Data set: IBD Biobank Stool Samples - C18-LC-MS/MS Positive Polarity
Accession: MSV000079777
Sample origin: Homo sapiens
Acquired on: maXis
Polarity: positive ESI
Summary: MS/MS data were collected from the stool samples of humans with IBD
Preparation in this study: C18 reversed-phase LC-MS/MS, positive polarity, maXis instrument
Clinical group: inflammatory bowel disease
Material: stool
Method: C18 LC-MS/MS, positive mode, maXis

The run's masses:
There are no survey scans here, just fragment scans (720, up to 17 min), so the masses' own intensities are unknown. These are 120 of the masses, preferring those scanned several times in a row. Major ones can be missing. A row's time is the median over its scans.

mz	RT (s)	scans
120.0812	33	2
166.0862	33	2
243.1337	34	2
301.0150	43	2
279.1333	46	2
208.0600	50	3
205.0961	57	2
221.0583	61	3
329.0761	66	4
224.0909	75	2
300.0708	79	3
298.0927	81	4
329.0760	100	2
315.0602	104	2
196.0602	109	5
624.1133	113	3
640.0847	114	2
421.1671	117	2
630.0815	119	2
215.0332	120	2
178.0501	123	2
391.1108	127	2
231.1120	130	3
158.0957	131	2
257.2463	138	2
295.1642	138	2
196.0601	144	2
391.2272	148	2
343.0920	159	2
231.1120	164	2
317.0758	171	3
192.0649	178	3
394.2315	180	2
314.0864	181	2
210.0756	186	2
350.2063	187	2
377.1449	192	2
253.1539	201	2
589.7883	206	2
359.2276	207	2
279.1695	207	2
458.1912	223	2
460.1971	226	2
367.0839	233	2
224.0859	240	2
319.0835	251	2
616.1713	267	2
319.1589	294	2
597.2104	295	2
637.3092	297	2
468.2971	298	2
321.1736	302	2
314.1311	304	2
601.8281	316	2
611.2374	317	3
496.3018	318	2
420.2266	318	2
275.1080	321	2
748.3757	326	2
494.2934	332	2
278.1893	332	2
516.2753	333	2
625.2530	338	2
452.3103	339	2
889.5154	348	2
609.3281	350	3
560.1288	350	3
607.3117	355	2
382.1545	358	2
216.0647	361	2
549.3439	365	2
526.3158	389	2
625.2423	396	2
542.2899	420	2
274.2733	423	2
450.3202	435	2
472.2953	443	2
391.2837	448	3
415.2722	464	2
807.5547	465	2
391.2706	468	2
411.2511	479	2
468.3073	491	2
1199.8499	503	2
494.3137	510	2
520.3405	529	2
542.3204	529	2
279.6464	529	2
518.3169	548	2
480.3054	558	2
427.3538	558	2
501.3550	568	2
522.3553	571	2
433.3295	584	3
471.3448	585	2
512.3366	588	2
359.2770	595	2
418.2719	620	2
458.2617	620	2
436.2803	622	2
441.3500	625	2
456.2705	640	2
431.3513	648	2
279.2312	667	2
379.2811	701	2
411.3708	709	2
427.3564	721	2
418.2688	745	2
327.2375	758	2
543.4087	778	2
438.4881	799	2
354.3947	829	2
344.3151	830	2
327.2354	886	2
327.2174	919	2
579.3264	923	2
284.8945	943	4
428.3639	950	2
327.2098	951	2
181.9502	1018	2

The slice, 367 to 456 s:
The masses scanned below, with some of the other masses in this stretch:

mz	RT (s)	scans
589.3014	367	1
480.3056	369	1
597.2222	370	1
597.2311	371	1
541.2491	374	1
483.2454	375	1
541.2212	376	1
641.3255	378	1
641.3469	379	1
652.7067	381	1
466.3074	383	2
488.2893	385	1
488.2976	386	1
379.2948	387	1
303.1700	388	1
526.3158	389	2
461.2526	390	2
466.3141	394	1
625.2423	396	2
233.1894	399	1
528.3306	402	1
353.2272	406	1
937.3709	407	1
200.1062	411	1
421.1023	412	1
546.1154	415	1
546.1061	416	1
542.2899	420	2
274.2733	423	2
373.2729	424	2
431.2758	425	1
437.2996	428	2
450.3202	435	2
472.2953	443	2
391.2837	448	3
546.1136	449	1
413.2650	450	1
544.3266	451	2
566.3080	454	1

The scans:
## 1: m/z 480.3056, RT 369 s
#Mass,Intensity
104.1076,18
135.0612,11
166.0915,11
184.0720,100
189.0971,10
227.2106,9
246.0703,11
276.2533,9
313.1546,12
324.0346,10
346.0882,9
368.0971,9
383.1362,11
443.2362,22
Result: Fragments are those of a lysophosphatidylcholine. Mass fits LPC 15:1, C23H46NO7P, as [M+H]+.
Peak formulas, by exact mass:
- 104.1076 C5H14NO+
- 184.0720 C5H15NO4P+
- 276.2533 C15H34NO3+

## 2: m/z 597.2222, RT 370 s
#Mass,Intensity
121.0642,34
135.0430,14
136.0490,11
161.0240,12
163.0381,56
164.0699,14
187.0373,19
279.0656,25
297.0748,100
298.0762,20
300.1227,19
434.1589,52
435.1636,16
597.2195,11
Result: Level 4: C32H31F3N2O6 | [M+H]+.
Peak formulas, by exact mass:
- 135.0430 C8H7O2+
- 163.0381 C9H7O3+
- 187.0373 C11H7O3+
- 597.2195 C32H32F3N2O6+ precursor

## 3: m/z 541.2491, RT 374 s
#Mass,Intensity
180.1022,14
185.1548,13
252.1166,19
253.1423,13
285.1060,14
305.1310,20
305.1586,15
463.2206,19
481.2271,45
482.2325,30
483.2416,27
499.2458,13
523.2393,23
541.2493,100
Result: Mass differences fit H2O to 523.2393, C2H4O2 to 481.2271.

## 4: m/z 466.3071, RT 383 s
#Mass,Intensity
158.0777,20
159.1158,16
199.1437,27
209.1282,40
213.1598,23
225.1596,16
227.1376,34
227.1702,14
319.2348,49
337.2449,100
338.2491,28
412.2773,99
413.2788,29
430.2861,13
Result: Mass differences fit 2 H2O to 430.2861. By mass alone: 159.1158 C12H15+.

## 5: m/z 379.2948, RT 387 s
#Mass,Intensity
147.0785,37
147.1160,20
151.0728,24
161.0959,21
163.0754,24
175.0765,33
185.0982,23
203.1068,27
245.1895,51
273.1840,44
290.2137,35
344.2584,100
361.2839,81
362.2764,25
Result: Tentative composition C22H39N2O3+.

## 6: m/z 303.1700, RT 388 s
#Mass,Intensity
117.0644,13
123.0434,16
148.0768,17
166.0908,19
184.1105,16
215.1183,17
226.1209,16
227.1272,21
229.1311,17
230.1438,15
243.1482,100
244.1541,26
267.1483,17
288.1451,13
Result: C17H23N2O3+; most likely C17H22N2O3 as [M+H]+. No structure assigned.
Peak formulas, by exact mass:
- 117.0644 C4H9N2O2+
- 123.0434 C7H7O2+
- 184.1105 C13H14N+
- 215.1183 C13H15N2O+ (C4H8O2 lost)
- 226.1209 C15H16NO+ (C2H7NO2 lost)
- 229.1311 C14H17N2O+ (C3H6O2 lost)
- 243.1482 C15H19N2O+ (C2H4O2 lost)
- 267.1483 C17H19N2O+ (2 H2O lost)
- 288.1451 C16H20N2O3+•

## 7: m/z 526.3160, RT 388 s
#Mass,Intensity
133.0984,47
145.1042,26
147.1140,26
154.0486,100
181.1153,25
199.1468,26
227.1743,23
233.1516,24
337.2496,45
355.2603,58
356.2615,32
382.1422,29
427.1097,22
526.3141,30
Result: Unassigned.

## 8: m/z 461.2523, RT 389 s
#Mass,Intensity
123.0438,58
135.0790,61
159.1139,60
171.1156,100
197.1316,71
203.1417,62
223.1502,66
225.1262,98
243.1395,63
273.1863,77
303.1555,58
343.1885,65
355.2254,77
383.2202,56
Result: Tentative composition C26H37O7+.
Peak formulas, by exact mass:
- 123.0438 C7H7O2+
- 135.0790 C9H11O+
- 171.1156 C13H15+
- 197.1316 C15H17+
- 203.1417 C14H19O+
- 225.1262 C16H17O+
- 343.1885 C21H27O4+
- 355.2254 C23H31O3+
- 383.2202 C24H31O4+ (C2H6O3 lost)

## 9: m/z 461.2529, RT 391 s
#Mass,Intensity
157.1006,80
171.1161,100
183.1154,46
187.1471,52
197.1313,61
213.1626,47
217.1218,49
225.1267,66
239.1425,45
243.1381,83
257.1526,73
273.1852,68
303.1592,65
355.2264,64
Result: C26H37O7+; most likely C26H36O7 as [M+H]+. No structure assigned.
Peak formulas, by exact mass:
- 157.1006 C12H13+
- 171.1161 C13H15+
- 183.1154 C14H15+
- 187.1471 C14H19+
- 197.1313 C15H17+
- 213.1626 C16H21+
- 217.1218 C14H17O2+
- 225.1267 C16H17O+
- 239.1425 C17H19O+
- 243.1381 C16H19O2+
- 257.1526 C17H21O2+
- 273.1852 C18H25O2+
- 303.1592 C18H23O4+
- 355.2264 C23H31O3+

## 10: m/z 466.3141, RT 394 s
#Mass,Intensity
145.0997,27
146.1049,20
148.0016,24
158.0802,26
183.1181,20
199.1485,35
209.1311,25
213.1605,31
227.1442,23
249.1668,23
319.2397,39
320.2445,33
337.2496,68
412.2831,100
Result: Likely glycocholic acid, CC(CCC(=O)NCC(=O)O)C1CCC2C3C(O)CC4CC(O)CCC4(C)C3CC(O)C12C (C26H43NO6, [M+H]+). Likely class: Steroids and steroid derivatives.
Candidates for C26H43NO6 [M+H]+, with the chance of each:
- glycocholic acid, CC(CCC(=O)NCC(=O)O)C1CCC2C3C(O)CC4CC(O)CCC4(C)C3CC(O)C12C, p=70%
- CC(CCC(=O)NCC(=O)O)C1CCC2C3(O)CCC4CC(O)CCC4(C)C3CC(O)C12C, p=6%
- CC(CCC(=O)NCC(=O)O)C1CCC2C3CC(O)C4CC(O)CCC4(C)C3CC(O)C12C, p=3%
- something else, p=21%
Peak formulas, by exact mass:
- 145.0997 C11H13+
- 158.0802 C7H12NO3+ (piece *C(C)CCC(=O)NCC(=O)O)
- 199.1485 C15H19+
- 209.1311 C16H17+
- 249.1668 C12H25O5+
- 319.2397 C24H31+
- 337.2496 C24H33O+
- 412.2831 C26H38NO3+ (3 H2O lost)

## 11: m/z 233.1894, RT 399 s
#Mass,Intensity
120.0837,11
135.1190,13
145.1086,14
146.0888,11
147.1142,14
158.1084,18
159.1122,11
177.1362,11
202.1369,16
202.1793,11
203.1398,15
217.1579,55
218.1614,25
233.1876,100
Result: Tentative composition C16H25O+.

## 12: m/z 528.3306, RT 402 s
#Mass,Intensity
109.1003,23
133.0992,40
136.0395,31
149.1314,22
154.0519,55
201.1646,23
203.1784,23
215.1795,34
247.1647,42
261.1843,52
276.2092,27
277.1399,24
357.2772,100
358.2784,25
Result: Likely CC(CCC(=O)O)C1CCC2C3C(O)CC4CC(Nc5c(O)cccc5C(=O)O)CCC4(C)C3CCC12C or a close isomer (C31H45NO6, [M+H]+).

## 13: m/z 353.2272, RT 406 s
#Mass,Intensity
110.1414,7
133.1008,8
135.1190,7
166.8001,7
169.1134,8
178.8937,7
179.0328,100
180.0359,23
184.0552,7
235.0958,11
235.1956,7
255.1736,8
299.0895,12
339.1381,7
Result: By mass alone: 133.1008 C10H13+.

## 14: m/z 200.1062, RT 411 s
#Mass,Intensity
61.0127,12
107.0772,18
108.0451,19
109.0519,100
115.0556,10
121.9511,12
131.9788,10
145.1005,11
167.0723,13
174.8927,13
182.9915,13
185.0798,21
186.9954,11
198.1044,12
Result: C13H14NO+; most likely C13H13NO as [M+H]+. No structure assigned.

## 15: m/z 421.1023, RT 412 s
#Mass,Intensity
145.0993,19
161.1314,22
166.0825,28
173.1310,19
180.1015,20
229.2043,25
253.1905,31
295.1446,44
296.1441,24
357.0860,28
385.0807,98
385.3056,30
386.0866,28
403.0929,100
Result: [M+H]+ of C22H16N2O7; a weak lead is O=C1c2c(O)ccc(Nc3ccccc3CCO)c2C(=O)c2c([N+](=O)[O-])ccc(O)c21 or something close to it.

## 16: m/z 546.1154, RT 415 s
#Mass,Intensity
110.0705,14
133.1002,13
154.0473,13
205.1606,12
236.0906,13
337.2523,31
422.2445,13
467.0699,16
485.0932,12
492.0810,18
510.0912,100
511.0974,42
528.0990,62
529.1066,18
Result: Mass differences fit 2 H2O to 510.0912, 3 H2O to 492.0810. By mass alone: 133.1002 C10H13+.

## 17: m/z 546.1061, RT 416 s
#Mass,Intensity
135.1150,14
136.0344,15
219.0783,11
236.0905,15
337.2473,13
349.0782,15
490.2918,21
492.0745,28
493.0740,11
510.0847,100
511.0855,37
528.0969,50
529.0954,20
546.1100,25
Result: Mass differences fit H2O to 528.0969, 2 H2O to 510.0847, 3 H2O to 492.0745.

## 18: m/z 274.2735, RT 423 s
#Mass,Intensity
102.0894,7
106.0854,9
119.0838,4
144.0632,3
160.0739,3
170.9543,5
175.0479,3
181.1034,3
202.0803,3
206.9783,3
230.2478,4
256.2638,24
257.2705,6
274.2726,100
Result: The ion is C16H36NO2+.

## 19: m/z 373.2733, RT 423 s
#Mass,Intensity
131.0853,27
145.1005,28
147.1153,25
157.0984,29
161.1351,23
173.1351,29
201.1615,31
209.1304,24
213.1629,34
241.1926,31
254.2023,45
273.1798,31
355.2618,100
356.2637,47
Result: The ion is C24H37O3+.

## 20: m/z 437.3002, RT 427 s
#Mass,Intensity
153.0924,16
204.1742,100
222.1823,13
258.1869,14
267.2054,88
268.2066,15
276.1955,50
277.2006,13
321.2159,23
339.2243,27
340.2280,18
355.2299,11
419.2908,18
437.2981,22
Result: Tentative composition C24H41N2O5+.
Peak formulas, by exact mass:
- 204.1742 C14H22N+
- 267.2054 C15H27N2O2+
- 276.1955 C17H26NO2+
- 321.2159 C18H29N2O3+
- 339.2243 C18H31N2O4+ (C6H10O lost)
- 340.2280 C22H30NO2+
- 419.2908 C24H39N2O4+ (H2O lost)
- 437.2981 C24H41N2O5+ precursor

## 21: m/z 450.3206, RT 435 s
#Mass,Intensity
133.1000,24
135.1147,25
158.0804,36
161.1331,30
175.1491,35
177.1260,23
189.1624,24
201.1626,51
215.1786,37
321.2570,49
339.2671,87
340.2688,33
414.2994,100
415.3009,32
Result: C26H43NO5, [M+H]+: Glycoursodeoxycholic acid or an isomer (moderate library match). CC(CCC(=O)NCC(=O)O)C1CCC2C3C(O)CC4CC(O)CCC4(C)C3CCC12C Alternative with the same formula: glycodeoxycholic acid (CC(CCC(=O)NCC(=O)O)C1CCC2C3CCC4CC(O)CCC4(C)C3CC(O)C12C). (Lipids and lipid-like molecules > Steroids and steroid derivatives).
Peak formulas, by exact mass:
- 133.1000 C10H13+
- 158.0804 C7H12NO3+
- 161.1331 C12H17+
- 177.1260 C12H17O+
- 189.1624 C14H21+
- 201.1626 C15H21+
- 215.1786 C16H23+
- 321.2570 C24H33+
- 339.2671 C24H35O+
- 414.2994 C26H40NO3+ (2 H2O lost)

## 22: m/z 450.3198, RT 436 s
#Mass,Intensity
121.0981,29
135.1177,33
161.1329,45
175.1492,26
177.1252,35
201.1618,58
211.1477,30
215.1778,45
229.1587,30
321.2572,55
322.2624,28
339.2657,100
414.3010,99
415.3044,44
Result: [M+H]+ of C26H43NO5: Glycoursodeoxycholic acid, CC(CCC(=O)NCC(=O)O)C1CCC2C3C(O)CC4CC(O)CCC4(C)C3CCC12C, or an isomer much like it. Likely class: Steroids and steroid derivatives.
Candidates for C26H43NO5 [M+H]+, with the chance of each:
- Glycoursodeoxycholic acid, CC(CCC(=O)NCC(=O)O)C1CCC2C3C(O)CC4CC(O)CCC4(C)C3CCC12C, p=40%
- glycodeoxycholic acid, CC(CCC(=O)NCC(=O)O)C1CCC2C3CCC4CC(O)CCC4(C)C3CC(O)C12C, p=3%
- something else, p=57%
Peak formulas, by exact mass:
- 161.1329 C12H17+
- 201.1618 C15H21+
- 211.1477 C16H19+
- 215.1778 C16H23+
- 229.1587 C16H21O+
- 321.2572 C24H33+
- 322.2624 C24H34+•
- 339.2657 C24H35O+
- 414.3010 C26H40NO3+ (2 H2O lost)

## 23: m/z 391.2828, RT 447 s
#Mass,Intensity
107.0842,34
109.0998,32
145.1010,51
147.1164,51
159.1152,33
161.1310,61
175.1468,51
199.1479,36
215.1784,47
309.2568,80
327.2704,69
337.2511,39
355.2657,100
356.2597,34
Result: The ion is C24H39O4+. Likely class: Steroids and steroid derivatives.
Peak formulas, by exact mass:
- 107.0842 C8H11+
- 109.0998 C8H13+
- 145.1010 C11H13+
- 147.1164 C11H15+
- 159.1152 C12H15+
- 161.1310 C12H17+
- 175.1468 C13H19+
- 199.1479 C15H19+
- 215.1784 C16H23+
- 309.2568 C23H33+
- 337.2511 C24H33O+ (3 H2O lost)

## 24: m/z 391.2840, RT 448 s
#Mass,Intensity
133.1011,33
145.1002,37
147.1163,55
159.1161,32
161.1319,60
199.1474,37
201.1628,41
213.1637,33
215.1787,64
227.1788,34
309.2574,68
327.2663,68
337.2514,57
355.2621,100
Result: Putatively 12-Ketolithocholic acid (C24H38O4, [M+H]+): CC(CCC(=O)O)C1CCC2C3CCC4CC(O)CCC4(C)C3CC(=O)C12C A positional isomer or stereoisomer could give the same spectrum. Compound class: Steroids and steroid derivatives.
Peak formulas, by exact mass:
- 133.1011 C10H13+
- 145.1002 C11H13+
- 147.1163 C11H15+
- 159.1161 C12H15+
- 161.1319 C12H17+
- 199.1474 C15H19+
- 201.1628 C15H21+
- 213.1637 C16H21+
- 215.1787 C16H23+
- 227.1788 C17H23+
- 309.2574 C23H33+
- 327.2663 C23H35O+ (CH2O2 + H2O lost)
- 337.2514 C24H33O+ (3 H2O lost)
- 355.2621 C24H35O2+ (2 H2O lost)

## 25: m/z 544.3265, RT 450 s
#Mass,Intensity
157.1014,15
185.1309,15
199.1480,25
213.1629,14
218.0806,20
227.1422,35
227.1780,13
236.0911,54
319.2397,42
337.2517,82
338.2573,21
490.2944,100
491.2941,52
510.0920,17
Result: C31H46NO7+; most likely C31H45NO7 as [M+H]+. No structure assigned. Likely class: Steroids and steroid derivatives.
Candidates for C31H45NO7 [M+H]+, with the chance of each:
- CC(CCC(=O)Nc1ccc(O)c(C(=O)O)c1)C1CCC2C3C(O)CC4CC(O)CCC4(C)C3CC(O)C12C (in silico), p=19%
- something else, p=81%
Peak formulas, by exact mass:
- 157.1014 C12H13+
- 185.1309 C14H17+
- 199.1480 C15H19+
- 213.1629 C16H21+
- 218.0806 C12H12NO3+
- 227.1422 C16H19O+
- 227.1780 C17H23+
- 236.0911 C12H14NO4+
- 319.2397 C24H31+
- 337.2517 C24H33O+
- 490.2944 C31H40NO4+ (3 H2O lost)

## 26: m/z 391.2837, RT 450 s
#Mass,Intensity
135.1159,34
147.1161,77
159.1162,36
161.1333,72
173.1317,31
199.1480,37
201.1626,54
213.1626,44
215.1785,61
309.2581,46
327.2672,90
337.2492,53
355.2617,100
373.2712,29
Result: 12-Ketolithocholic acid, C24H38O4, [M+H]+, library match (level 2). SMILES CC(CCC(=O)O)C1CCC2C3CCC4CC(O)CCC4(C)C3CC(=O)C12C No standard was run, so an isomer is possible. (Lipids and lipid-like molecules / Steroids and steroid derivatives).
Peak formulas, by exact mass:
- 135.1159 C10H15+
- 147.1161 C11H15+
- 159.1162 C12H15+
- 173.1317 C13H17+
- 199.1480 C15H19+
- 201.1626 C15H21+
- 213.1626 C16H21+
- 215.1785 C16H23+
- 309.2581 C23H33+
- 327.2672 C23H35O+ (CH2O2 + H2O lost)
- 337.2492 C24H33O+ (3 H2O lost)
- 355.2617 C24H35O2+ (2 H2O lost)
- 373.2712 C24H37O3+ (H2O lost)

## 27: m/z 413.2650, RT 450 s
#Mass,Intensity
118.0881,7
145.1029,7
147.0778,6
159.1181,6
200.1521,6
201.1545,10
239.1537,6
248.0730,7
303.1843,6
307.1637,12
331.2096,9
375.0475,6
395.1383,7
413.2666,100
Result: Elutes with scan 24, and the two masses fit one molecule, C24H38O4, as [M+H]+ there and [M+Na]+ here. That would make the ion C24H38NaO4+.

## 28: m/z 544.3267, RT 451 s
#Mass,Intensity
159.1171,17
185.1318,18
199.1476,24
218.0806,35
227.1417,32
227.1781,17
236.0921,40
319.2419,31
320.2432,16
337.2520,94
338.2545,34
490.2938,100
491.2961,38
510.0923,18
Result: C31H46NO7+; most likely C31H45NO7 as [M+H]+. No structure assigned. Likely class: Steroids and steroid derivatives.
Candidates for C31H45NO7 [M+H]+, with the chance of each:
- CC(CCC(=O)Nc1ccc(O)c(C(=O)O)c1)C1CCC2C3C(O)CC4CC(O)CCC4(C)C3CC(O)C12C (in silico), p=19%
- something else, p=81%
Peak formulas, by exact mass:
- 159.1171 C12H15+
- 185.1318 C14H17+
- 199.1476 C15H19+
- 218.0806 C12H12NO3+
- 227.1417 C16H19O+
- 227.1781 C17H23+
- 236.0921 C12H14NO4+
- 319.2419 C24H31+
- 320.2432 C16H34NO5+
- 337.2520 C24H33O+
- 490.2938 C31H40NO4+ (3 H2O lost)

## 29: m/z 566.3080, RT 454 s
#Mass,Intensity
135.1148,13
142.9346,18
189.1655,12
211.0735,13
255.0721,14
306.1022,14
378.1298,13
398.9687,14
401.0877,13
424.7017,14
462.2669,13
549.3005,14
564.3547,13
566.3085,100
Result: Appears at about the same time as scan 25, and the two masses fit one molecule, C31H45NO7, as [M+H]+ there and [M+Na]+ here. That would make the ion C31H45NNaO7+.

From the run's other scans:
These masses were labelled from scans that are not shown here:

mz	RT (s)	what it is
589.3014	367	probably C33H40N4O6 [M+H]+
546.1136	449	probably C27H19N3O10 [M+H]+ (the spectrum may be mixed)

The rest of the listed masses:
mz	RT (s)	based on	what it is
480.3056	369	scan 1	LPC 15:1, C23H46NO7P [M+H]+
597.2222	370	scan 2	probably C32H31F3N2O6 [M+H]+
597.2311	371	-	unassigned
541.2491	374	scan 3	unassigned
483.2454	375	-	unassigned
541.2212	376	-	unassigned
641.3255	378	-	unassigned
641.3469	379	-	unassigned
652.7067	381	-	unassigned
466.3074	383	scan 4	unassigned
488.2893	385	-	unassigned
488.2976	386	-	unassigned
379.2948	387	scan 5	tentatively C22H39N2O3+
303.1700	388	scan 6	probably C17H22N2O3 [M+H]+
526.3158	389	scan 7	unassigned
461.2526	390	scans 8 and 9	probably C26H36O7 [M+H]+
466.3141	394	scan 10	likely glycocholic acid, C26H43NO6 [M+H]+
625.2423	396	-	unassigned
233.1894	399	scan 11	tentatively C16H25O+
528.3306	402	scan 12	likely CC(CCC(=O)O)C1CCC2C3C(O)CC4CC(Nc5c(O)cccc5C(=O)O)CCC4(C)C3CCC12C or an isomer, C31H45NO6 [M+H]+
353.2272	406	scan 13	unassigned
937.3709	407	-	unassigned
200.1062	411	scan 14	probably C13H13NO [M+H]+
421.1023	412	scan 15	tentatively O=C1c2c(O)ccc(Nc3ccccc3CCO)c2C(=O)c2c([N+](=O)[O-])ccc(O)c21 or an isomer, C22H16N2O7 [M+H]+
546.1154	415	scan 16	unassigned
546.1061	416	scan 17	unassigned
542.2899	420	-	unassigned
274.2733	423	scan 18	probably C16H36NO2+
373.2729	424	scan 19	probably C24H37O3+
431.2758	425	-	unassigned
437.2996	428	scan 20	tentatively C24H41N2O5+
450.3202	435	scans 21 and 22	Glycoursodeoxycholic acid or an isomer, C26H43NO5 [M+H]+
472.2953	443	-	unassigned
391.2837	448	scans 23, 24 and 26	putatively 12-Ketolithocholic acid, C24H38O4 [M+H]+
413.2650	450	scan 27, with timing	probably [M+Na]+ of the molecule that gives 391.2837 (putatively 12-Ketolithocholic acid)
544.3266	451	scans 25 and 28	probably C31H45NO7 [M+H]+
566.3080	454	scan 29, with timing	probably [M+Na]+ of the molecule that gives 544.3266 (C31H45NO7)

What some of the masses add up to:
- At 448 s, 2 masses probably come from one molecule, putatively 12-Ketolithocholic acid (C24H38O4): 391.2837 [M+H]+ and 413.2650 [M+Na]+.
- At 451 s, 2 masses probably come from one molecule, C31H45NO7: 544.3266 [M+H]+ and 566.3080 [M+Na]+.